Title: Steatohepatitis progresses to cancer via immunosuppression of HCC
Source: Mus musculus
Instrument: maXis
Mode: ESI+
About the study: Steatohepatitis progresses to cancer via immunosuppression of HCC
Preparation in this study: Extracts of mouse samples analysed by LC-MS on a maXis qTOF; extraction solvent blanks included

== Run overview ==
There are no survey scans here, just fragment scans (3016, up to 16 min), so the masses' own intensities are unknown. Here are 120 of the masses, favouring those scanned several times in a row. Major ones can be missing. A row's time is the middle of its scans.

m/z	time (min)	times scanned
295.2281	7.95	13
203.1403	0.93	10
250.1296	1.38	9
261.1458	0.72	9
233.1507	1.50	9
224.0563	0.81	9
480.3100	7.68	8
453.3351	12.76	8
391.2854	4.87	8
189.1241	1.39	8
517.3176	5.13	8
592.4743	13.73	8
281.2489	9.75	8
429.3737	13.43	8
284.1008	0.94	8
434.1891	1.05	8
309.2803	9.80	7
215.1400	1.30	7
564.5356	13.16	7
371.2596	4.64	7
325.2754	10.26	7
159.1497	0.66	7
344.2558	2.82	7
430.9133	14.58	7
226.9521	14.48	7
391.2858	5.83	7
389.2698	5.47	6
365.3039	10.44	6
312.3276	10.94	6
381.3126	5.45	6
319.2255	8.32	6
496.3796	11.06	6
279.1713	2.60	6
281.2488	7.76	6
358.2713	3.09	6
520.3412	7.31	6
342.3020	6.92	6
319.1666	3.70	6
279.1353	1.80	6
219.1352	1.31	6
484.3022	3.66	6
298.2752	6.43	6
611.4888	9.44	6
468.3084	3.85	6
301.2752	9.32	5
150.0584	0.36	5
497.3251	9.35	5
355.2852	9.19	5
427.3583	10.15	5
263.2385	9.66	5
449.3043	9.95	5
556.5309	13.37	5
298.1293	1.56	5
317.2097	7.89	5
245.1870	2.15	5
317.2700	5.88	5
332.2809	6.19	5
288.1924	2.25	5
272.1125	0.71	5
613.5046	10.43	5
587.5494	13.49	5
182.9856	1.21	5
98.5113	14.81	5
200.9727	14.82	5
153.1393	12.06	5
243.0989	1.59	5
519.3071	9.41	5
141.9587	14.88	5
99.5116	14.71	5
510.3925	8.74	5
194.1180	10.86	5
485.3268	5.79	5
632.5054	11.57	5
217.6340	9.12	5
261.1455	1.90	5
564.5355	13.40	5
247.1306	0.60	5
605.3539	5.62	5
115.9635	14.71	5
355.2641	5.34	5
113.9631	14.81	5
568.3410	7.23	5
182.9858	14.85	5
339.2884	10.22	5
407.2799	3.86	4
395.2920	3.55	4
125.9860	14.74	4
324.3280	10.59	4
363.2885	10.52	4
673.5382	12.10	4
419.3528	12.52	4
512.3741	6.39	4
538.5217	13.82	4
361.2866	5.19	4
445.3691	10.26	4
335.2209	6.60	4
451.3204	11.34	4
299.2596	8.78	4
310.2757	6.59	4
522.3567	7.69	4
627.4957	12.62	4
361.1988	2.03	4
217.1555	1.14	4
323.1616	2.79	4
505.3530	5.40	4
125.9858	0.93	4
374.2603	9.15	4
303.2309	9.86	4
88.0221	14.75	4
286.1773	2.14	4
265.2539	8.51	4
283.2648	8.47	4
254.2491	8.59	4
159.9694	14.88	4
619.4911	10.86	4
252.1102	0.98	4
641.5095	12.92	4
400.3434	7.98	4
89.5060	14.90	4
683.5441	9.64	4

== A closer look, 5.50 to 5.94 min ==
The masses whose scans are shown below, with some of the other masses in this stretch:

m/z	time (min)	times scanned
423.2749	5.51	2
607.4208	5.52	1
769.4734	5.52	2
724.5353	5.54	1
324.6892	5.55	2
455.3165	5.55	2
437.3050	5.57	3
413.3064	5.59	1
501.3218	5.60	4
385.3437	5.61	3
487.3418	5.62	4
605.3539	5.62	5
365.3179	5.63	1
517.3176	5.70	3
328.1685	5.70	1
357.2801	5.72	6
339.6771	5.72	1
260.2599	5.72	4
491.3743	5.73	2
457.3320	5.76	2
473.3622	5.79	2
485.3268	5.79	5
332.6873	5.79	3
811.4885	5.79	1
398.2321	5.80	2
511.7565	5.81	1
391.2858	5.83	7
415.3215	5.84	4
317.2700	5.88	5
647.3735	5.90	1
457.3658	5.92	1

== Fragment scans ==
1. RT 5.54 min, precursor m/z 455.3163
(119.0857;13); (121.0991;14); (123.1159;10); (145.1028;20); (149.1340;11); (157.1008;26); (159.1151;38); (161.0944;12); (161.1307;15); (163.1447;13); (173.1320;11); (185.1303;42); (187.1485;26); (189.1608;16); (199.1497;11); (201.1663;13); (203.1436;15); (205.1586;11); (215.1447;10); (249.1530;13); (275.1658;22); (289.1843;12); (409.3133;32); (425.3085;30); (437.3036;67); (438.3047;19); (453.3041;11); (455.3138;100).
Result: Best ion formula, uncertain: C29H43O4+. This scan alone may not settle the call.

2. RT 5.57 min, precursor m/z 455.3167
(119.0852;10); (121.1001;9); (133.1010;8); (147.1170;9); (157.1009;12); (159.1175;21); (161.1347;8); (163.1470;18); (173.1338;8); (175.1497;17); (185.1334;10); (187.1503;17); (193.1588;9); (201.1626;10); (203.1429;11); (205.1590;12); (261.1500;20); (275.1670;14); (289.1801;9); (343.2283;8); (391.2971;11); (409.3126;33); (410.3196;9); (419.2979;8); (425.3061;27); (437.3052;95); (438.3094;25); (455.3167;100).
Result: Composition C29H43O4+; not identified further. (p = 1.00).
Peak assignments: 119.0852 C9H11+; 133.1010 C10H13+; 147.1170 C11H15+; 157.1009 C12H13+; 159.1175 C12H15+; 185.1334 C14H17+; 193.1588 C13H21O+; 203.1429 C14H19O+; 205.1590 C14H21O+; 261.1500 C16H21O3+; 289.1801 C18H25O3+; 343.2283 C22H31O3+; 425.3061 C28H41O3+ loss of CH2O; 437.3052 C29H41O3+ loss of H2O; 455.3167 C29H43O4+ precursor

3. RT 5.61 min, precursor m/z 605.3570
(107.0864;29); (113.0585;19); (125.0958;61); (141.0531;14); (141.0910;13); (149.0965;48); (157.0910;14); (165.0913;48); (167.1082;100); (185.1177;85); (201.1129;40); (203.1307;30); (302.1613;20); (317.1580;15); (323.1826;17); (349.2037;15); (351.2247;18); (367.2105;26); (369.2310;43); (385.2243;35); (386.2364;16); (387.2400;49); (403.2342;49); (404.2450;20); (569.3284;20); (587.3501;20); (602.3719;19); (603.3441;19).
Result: Low-mass fragments fit 149.0965 C10H13O+, 107.0864 C8H11+. Formula: undetermined. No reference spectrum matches.

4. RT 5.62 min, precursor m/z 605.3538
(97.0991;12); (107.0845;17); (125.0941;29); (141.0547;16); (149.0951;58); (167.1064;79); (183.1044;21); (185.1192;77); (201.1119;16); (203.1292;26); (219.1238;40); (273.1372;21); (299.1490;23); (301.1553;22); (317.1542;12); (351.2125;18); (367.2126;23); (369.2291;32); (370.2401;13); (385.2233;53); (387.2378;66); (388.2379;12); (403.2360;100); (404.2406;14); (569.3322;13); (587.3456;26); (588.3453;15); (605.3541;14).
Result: Mass differences fit 2 H2O to 569.3322. Low-mass fragments fit 141.0547 C7H9O3+. Formula: undetermined. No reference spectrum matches.

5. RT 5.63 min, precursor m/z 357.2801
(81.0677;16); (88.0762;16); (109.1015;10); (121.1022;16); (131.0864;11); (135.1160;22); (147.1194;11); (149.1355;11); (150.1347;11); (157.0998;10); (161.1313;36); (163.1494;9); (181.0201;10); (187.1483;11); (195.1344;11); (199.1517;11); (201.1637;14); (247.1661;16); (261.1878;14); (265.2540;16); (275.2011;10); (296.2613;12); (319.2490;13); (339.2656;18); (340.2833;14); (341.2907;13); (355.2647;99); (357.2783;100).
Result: Composition C24H37O2+; not identified further.

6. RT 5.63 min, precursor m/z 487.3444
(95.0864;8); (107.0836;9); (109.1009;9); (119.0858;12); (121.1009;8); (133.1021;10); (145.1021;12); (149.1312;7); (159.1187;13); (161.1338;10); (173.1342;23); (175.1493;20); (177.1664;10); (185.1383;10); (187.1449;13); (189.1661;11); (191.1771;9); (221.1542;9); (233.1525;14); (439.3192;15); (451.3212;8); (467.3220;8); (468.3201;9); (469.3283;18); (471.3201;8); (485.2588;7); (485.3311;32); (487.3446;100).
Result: Composition C30H47O5+; not identified further.

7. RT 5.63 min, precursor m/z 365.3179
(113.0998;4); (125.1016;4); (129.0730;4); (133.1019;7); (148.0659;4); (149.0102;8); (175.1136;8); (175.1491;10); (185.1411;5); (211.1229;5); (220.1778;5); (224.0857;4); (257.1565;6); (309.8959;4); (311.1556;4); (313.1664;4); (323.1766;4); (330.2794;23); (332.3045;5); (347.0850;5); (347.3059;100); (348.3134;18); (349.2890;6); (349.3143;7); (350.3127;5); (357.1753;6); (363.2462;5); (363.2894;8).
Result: Composition C22H41N2O2+; not identified further. (p = 0.94).
Peak assignments: 133.1019 C10H13+; 175.1491 C13H19+; 330.2794 C22H36NO+ loss of H2O + NH3; 347.3059 C22H39N2O+ loss of H2O; 348.3134 C22H40N2O+•

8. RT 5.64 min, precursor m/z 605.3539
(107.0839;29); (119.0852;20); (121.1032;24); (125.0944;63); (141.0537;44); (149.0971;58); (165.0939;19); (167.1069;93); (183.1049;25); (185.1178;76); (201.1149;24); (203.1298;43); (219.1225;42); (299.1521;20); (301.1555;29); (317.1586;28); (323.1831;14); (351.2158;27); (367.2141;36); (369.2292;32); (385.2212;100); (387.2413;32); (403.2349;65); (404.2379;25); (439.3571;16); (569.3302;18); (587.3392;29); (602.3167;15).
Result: Mass differences fit 2 H2O to 569.3302. Low-mass fragments fit 119.0852 C9H11+. Formula: undetermined. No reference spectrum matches.

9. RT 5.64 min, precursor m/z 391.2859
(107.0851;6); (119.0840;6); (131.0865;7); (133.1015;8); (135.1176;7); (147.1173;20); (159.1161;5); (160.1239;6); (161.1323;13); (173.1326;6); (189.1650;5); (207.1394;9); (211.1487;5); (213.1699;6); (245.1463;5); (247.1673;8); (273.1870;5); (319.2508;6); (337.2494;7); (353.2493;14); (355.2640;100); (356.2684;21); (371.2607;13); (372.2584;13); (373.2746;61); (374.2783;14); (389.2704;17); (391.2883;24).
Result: Composition C24H39O4+; not identified further. (p = 1.00). Likely class: Steroids and steroid derivatives.
Peak assignments: 107.0851 C8H11+; 131.0865 C10H11+; 133.1015 C10H13+; 135.1176 C10H15+; 147.1173 C11H15+; 159.1161 C12H15+; 161.1323 C12H17+; 173.1326 C13H17+; 211.1487 C16H19+; 355.2640 C24H35O2+ loss of 2 H2O; 373.2746 C24H37O3+ loss of H2O; 391.2883 C24H39O4+ precursor

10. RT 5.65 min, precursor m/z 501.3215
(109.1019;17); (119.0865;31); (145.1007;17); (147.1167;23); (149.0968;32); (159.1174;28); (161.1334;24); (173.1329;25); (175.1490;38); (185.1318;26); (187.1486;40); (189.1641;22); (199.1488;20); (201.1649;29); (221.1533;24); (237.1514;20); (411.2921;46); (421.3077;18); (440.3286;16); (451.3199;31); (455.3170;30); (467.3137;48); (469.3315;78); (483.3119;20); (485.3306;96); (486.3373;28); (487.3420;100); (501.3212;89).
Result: Composition C30H45O6+; not identified further. (p = 0.99).
Peak assignments: 109.1019 C8H13+; 119.0865 C9H11+; 145.1007 C11H13+; 147.1167 C11H15+; 149.0968 C10H13O+; 159.1174 C12H15+; 161.1334 C12H17+; 173.1329 C13H17+; 175.1490 C13H19+; 185.1318 C14H17+; 187.1486 C14H19+; 189.1641 C14H21+; 199.1488 C15H19+; 201.1649 C15H21+; 221.1533 C14H21O2+; 440.3286 C29H44O3+•; 455.3170 C29H43O4+ loss of CH2O2; 483.3119 C30H43O5+ loss of H2O; 501.3212 C30H45O6+ precursor

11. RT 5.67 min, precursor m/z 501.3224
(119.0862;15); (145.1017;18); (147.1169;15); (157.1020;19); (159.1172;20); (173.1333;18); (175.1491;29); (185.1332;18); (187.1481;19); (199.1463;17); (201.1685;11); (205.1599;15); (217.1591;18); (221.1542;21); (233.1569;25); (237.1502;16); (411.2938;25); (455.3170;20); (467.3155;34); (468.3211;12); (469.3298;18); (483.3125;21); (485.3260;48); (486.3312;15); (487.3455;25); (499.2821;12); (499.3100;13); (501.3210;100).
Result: Composition C30H45O6+; not identified further.

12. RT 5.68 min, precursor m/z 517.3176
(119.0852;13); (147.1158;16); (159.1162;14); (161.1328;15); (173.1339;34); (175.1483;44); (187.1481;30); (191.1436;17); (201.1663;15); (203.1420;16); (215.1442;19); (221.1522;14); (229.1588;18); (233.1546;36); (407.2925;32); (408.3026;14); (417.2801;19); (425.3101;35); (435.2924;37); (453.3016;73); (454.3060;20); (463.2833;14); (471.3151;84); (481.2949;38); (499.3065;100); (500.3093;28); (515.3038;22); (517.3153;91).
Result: C30H45O7+; most likely C30H44O7 as [M+H]+. No structure assigned. (p = 0.92).
Peak assignments: 119.0852 C9H11+; 159.1162 C12H15+; 161.1328 C12H17+; 175.1483 C13H19+; 187.1481 C14H19+; 191.1436 C13H19O+; 215.1442 C15H19O+; 229.1588 C16H21O+; 233.1546 C15H21O2+; 408.3026 C28H40O2+•; 417.2801 C29H37O2+; 453.3016 C29H41O4+ loss of CH2O2 + H2O; 463.2833 C30H39O4+ loss of 3 H2O; 481.2949 C30H41O5+ loss of 2 H2O; 499.3065 C30H43O6+ loss of H2O; 517.3153 C30H45O7+ precursor

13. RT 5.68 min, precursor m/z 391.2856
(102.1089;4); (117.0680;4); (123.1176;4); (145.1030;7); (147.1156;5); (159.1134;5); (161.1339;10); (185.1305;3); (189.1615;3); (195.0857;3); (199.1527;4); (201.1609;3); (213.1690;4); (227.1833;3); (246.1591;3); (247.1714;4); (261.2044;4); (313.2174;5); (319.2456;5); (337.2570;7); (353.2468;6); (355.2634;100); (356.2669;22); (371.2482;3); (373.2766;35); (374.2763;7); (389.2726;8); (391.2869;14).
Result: [M+H-H2O]+ of C24H40O5; probably cholic acid, CC(CCC(=O)O)C1CCC2C3C(O)CC4CC(O)CCC4(C)C3CC(O)C12C or a near isomer. (p = 0.81). Likely class: Steroids and steroid derivatives. This scan alone may not settle the call.
Ranked candidates: cholic acid, CC(CCC(=O)O)C1CCC2C3C(O)CC4CC(O)CCC4(C)C3CC(O)C12C as [M+H-H2O]+, p=0.14; 7alpha-hydroxy-3-oxo-5beta-cholan-24-oate, CC(CCC(=O)O)C1CCC2C3C(O)CC4CC(=O)CCC4(C)C3CCC12C as [M+H]+, p=0.05; 1,3,12-Trihydroxycholan-24-oic acid, CC(CCC(=O)O)C1CCC2C3CCC4CC(O)CC(O)C4(C)C3CC(O)C12C as [M+H-H2O]+, p=0.03; 6a,12a-Dihydroxylithocholic acid, CC(CCC(=O)O)C1CCC2C3CC(O)C4CC(O)CCC4(C)C3CC(O)C12C as [M+H-H2O]+, p=0.03; Cygnocholic acid, CC(CCC(=O)O)C1CC(O)C2C3C(O)CC4CC(O)CCC4(C)C3CCC12C as [M+H-H2O]+, p=0.03; something else, p=0.72
Peak assignments: 313.2174 C21H29O2+; 355.2634 C24H35O2+ loss of 2 H2O; 391.2869 C24H39O4+ precursor

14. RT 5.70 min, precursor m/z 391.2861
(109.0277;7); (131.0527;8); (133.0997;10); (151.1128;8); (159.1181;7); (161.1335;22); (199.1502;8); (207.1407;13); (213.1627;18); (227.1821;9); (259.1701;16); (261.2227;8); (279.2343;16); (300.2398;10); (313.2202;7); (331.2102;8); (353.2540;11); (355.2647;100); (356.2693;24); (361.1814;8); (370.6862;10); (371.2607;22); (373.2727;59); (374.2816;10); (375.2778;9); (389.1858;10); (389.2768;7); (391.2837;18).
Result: Composition C24H39O4+; not identified further. (p = 1.00).
Peak assignments: 109.0277 C6H5O2+; 151.1128 C10H15O+; 161.1335 C12H17+; 259.1701 C17H23O2+; 261.2227 C18H29O+; 355.2647 C24H35O2+ loss of 2 H2O; 373.2727 C24H37O3+ loss of H2O; 374.2816 C24H38O3+•

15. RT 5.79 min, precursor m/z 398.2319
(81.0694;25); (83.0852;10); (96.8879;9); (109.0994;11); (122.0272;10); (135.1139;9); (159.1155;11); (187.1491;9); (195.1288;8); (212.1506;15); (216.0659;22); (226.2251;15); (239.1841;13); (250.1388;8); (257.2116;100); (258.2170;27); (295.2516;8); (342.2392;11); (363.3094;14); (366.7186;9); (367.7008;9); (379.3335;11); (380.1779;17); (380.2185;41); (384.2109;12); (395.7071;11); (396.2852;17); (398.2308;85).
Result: Fragments are those of a lysophosphatidylethanolamine. Mass fits LPE 12:0, C17H36NO7P, as [M+H]+. The spectrum gives chain length, not branching or attachment site.
Peak assignments: 81.0694 C6H9+; 83.0852 C6H11+; 187.1491 C14H19+; 257.2116 C15H29O3+; 342.2392 C15H37NO5P+ loss of C2O2; 380.2185 C17H35NO6P+ loss of H2O; 398.2308 C17H37NO7P+ precursor

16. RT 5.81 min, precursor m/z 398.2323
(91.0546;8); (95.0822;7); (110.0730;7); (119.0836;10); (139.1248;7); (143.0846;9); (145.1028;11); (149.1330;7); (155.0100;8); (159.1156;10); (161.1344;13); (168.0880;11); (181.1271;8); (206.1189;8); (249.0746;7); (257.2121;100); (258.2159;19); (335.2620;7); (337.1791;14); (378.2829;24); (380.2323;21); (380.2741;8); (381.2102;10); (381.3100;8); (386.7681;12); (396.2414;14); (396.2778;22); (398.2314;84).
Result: Level 3: LPE 12:0 | C17H36NO7P | [M+H]+.
Peak assignments: 91.0546 C7H7+; 149.1330 C11H17+; 155.0100 C3H8O5P+; 257.2121 C15H29O3+; 337.1791 C15H30O6P+ loss of C2H7NO; 398.2314 C17H37NO7P+ precursor

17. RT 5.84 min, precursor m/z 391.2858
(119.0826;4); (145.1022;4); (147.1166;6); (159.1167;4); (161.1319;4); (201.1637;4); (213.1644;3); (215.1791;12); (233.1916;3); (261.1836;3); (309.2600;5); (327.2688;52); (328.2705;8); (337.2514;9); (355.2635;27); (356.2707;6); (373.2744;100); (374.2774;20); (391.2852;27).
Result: [M+H]+ of C24H38O4. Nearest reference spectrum 12-Ketolithocholic acid, C12(C)C(=O)CC3C(CCC4CC(O)CCC43C)C1CCC2C(C)CCC(=O)O; the fit is partial, so an isomer is as likely. Ambiguous: 3a,7k-chenodeoxy-cholic-acid (CC(CCC(=O)O)C1CCC2C3C(=O)CC4CC(O)CCC4(C)C3CCC12C) fits too.
Peak assignments: 337.2514 C24H33O+ loss of 3 H2O; 355.2635 C24H35O2+ loss of 2 H2O; 373.2744 C24H37O3+ loss of H2O; 391.2852 C24H39O4+ precursor

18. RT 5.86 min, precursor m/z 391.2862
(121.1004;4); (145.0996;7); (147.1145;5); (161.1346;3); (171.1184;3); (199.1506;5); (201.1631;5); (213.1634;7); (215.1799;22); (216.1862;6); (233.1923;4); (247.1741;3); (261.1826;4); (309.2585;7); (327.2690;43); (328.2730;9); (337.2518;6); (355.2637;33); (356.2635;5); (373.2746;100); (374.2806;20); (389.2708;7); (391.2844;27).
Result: Composition C24H39O4+; not identified further. (p = 1.00).
Peak assignments: 201.1631 C15H21+; 213.1634 C16H21+; 215.1799 C16H23+; 309.2585 C23H33+; 327.2690 C23H35O+ loss of CH2O2 + H2O; 337.2518 C24H33O+ loss of 3 H2O; 355.2637 C24H35O2+ loss of 2 H2O; 373.2746 C24H37O3+ loss of H2O; 391.2844 C24H39O4+ precursor

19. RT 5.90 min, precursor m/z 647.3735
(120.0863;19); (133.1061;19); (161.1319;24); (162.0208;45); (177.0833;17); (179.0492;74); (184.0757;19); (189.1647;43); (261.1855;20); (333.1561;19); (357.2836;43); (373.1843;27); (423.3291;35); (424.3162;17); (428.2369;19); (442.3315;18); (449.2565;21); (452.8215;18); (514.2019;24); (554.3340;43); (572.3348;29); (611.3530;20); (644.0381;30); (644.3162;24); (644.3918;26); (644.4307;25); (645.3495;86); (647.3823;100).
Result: Mass differences fit 2 H2O to 611.3530. Low-mass fragments fit 161.1319 C12H17+. Formula: undetermined. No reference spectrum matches.

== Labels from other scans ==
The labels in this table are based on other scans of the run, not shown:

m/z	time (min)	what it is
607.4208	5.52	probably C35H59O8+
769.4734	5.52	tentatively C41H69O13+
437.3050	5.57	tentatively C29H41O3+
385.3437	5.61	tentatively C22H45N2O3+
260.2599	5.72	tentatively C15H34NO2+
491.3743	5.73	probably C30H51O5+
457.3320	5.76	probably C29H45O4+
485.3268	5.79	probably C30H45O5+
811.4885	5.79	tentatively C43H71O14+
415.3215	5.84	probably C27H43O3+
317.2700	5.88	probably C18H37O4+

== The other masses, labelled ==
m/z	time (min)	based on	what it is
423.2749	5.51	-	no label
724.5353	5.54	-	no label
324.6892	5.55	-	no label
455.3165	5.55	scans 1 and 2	tentatively C29H43O4+
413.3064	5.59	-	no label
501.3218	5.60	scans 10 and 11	C30H45O6+
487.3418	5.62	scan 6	probably C30H47O5+
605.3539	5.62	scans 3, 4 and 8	no label
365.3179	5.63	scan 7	C22H41N2O2+
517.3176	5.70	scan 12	probably C30H44O7 [M+H]+
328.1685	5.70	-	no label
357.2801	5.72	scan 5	probably C24H37O2+
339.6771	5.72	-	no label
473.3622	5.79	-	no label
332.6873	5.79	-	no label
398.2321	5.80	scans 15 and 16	LPE 12:0, C17H36NO7P [M+H]+
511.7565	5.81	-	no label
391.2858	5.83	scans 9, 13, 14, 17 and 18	likely cholic acid or an isomer, C24H40O5 [M+H-H2O]+
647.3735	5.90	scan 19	no label
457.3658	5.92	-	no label